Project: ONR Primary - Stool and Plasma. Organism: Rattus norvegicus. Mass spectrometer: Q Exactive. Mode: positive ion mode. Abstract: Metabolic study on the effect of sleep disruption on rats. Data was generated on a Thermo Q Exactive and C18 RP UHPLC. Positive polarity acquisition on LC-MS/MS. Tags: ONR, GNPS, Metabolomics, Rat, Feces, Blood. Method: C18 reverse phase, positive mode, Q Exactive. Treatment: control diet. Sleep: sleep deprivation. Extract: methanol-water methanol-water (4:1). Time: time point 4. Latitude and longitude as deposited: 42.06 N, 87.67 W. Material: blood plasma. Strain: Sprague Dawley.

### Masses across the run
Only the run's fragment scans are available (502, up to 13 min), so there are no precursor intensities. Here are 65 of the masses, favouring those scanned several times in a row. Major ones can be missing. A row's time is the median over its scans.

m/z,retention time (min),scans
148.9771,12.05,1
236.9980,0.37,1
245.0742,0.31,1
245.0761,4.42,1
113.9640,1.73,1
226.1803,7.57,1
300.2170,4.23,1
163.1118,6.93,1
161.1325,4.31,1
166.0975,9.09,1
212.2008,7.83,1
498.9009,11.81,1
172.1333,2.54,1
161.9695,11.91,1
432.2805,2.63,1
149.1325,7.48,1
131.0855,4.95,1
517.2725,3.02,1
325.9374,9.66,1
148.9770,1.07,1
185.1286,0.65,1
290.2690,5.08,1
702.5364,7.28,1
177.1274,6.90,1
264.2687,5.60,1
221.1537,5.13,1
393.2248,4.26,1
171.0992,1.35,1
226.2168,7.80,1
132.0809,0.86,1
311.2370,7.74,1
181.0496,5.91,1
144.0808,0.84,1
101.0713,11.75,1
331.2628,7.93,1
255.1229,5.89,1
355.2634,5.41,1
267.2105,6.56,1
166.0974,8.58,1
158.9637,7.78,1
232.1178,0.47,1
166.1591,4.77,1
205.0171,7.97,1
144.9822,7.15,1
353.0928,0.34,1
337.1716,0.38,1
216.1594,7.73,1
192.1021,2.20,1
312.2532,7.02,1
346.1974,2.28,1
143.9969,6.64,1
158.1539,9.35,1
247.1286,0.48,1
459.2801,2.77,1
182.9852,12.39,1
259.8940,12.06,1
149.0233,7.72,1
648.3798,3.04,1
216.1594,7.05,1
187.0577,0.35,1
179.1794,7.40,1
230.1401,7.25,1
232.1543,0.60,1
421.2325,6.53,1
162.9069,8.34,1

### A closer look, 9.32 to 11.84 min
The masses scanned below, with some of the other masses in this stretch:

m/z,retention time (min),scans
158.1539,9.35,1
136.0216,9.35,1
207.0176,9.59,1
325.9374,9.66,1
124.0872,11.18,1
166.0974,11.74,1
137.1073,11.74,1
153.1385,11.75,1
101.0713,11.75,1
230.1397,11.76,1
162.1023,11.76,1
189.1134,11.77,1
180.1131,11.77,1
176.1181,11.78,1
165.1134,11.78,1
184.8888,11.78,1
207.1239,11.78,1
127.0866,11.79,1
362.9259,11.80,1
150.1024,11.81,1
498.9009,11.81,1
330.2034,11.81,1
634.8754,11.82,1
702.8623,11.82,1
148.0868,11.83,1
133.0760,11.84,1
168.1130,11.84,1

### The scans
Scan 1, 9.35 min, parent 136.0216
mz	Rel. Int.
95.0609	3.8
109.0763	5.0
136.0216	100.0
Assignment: Ion formula probably C7H6NS+. This scan alone may not settle the call.

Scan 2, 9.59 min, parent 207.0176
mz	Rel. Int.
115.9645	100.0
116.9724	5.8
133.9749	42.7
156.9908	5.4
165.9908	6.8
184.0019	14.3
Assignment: Likely inorganic or metal-containing ion. This scan alone may not settle the call.

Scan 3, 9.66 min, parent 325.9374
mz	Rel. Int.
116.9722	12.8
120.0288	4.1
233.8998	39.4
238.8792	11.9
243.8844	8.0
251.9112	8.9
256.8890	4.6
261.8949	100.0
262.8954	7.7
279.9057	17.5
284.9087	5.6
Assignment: Likely inorganic or metal-containing ion.

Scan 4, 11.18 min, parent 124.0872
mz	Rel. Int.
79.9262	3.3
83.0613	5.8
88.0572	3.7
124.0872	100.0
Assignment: Composition C6H10N3+; not identified further. This scan alone may not settle the call.

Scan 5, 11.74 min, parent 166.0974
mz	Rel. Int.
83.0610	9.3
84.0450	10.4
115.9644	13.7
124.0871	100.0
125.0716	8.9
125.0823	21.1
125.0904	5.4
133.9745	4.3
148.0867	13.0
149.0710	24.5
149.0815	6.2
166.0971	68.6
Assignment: Ion C8H12N3O+, likely [M+H]+ of C8H11N3O; structure open.
Candidates for C8H11N3O [M+H]+, with the chance of each: N-(2,5-dimethylpyrimidin-4-yl)acetamide, CC(=O)Nc1nc(C)ncc1C (in silico) (0.09); CC(=O)Nc1cnc(C)nc1C (in silico) (0.04); CC(=O)Nc1nc(C)cnc1C (in silico) (0.04); something else (0.83)
Peak formulas, by exact mass: 166.0971: C8H12N3O+ precursor; 149.0710: C8H9N2O+; 148.0867: C8H10N3+; 125.0716: C6H9N2O+; 124.0871: C6H10N3+; 84.0450: C4H6NO+; 83.0610: C4H7N2+

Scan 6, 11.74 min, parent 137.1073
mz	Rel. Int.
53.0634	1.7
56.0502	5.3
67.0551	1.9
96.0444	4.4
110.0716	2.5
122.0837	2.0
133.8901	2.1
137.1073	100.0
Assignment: Ion C8H13N2+, likely [M+H]+ of C8H12N2; structure open.

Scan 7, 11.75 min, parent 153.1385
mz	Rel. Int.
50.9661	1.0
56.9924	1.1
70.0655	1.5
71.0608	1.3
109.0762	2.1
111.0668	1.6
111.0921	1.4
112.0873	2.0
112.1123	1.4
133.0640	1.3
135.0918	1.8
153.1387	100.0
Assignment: Composition C9H17N2+; not identified further.

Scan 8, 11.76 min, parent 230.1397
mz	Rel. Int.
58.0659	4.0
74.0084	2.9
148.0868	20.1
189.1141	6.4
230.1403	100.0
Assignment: Ion formula probably C12H16N5+.
Peak formulas, by exact mass: 230.1403: C12H16N5+ precursor; 189.1141: C10H13N4+; 148.0868: C8H10N3+; 58.0659: C3H8N+

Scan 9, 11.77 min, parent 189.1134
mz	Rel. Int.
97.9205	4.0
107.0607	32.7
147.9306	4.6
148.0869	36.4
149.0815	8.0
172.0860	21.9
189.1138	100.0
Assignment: Composition C10H13N4+; not identified further.
Peak formulas, by exact mass: 189.1138: C10H13N4+ precursor; 148.0869: C8H10N3+; 107.0607: C6H7N2+

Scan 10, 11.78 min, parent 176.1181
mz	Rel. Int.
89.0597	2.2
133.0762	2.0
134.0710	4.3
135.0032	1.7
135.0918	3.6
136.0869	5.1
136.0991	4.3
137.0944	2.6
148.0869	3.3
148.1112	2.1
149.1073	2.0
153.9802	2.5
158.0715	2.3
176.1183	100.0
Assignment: Composition C10H14N3+; not identified further.
Peak formulas, by exact mass: 176.1183: C10H14N3+ precursor; 149.1073: C9H13N2+; 148.0869: C8H10N3+; 137.0944: C7H11N3+•; 136.0991: C8H12N2+•; 136.0869: C7H10N3+; 135.0918: C8H11N2+; 134.0710: C7H8N3+; 133.0762: C8H9N2+

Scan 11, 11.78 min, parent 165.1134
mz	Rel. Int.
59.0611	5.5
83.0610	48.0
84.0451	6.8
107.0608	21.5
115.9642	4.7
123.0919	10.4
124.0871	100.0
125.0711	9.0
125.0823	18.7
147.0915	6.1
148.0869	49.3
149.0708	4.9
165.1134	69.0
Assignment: Composition C8H13N4+; not identified further.
Peak formulas, by exact mass: 165.1134: C8H13N4+ precursor; 148.0869: C8H10N3+; 125.0823: C5H9N4+; 124.0871: C6H10N3+; 123.0919: C7H11N2+; 107.0608: C6H7N2+; 83.0610: C4H7N2+; 59.0611: C2H7N2+

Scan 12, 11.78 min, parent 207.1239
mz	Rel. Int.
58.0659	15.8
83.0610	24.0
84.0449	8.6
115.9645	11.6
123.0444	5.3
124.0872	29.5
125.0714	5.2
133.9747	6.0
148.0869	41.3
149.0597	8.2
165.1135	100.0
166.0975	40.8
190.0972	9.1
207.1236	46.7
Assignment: Composition C10H15N4O+; not identified further.
Peak formulas, by exact mass: 207.1236: C10H15N4O+ precursor; 190.0972: C10H12N3O+; 166.0975: C8H12N3O+; 165.1135: C8H13N4+; 148.0869: C8H10N3+; 125.0714: C6H9N2O+; 124.0872: C6H10N3+; 84.0449: C4H6NO+; 83.0610: C4H7N2+; 58.0659: C3H8N+

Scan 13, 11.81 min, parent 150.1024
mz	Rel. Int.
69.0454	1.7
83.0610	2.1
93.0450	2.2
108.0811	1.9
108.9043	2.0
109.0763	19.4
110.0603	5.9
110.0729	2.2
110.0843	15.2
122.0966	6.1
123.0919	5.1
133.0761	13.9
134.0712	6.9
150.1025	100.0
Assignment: Composition C8H12N3+; not identified further.
Peak formulas, by exact mass: 150.1025: C8H12N3+ precursor; 134.0712: C7H8N3+; 133.0761: C8H9N2+; 123.0919: C7H11N2+; 109.0763: C6H9N2+; 108.0811: C7H10N+; 93.0450: C5H5N2+; 83.0610: C4H7N2+; 69.0454: C3H5N2+

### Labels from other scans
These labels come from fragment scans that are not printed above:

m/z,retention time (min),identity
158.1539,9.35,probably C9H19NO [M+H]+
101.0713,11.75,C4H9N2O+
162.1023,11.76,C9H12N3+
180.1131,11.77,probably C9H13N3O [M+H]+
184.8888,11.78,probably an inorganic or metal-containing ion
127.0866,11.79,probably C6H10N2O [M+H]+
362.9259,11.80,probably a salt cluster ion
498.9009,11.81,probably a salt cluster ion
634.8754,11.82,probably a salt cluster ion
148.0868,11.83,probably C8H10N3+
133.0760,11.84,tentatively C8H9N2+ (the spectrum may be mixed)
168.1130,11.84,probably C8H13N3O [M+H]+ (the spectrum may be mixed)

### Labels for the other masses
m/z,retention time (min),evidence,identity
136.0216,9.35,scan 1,tentatively C7H6NS+
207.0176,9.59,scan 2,probably an inorganic or metal-containing ion
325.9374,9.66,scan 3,probably an inorganic or metal-containing ion
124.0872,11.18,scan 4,probably C6H10N3+
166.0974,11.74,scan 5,probably C8H11N3O [M+H]+
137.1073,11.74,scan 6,probably C8H12N2 [M+H]+
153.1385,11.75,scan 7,probably C9H17N2+
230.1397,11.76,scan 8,tentatively C12H16N5+
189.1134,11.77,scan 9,C10H13N4+
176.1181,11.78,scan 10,C10H14N3+
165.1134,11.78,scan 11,C8H13N4+
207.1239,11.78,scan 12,C10H15N4O+
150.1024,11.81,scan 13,C8H12N3+
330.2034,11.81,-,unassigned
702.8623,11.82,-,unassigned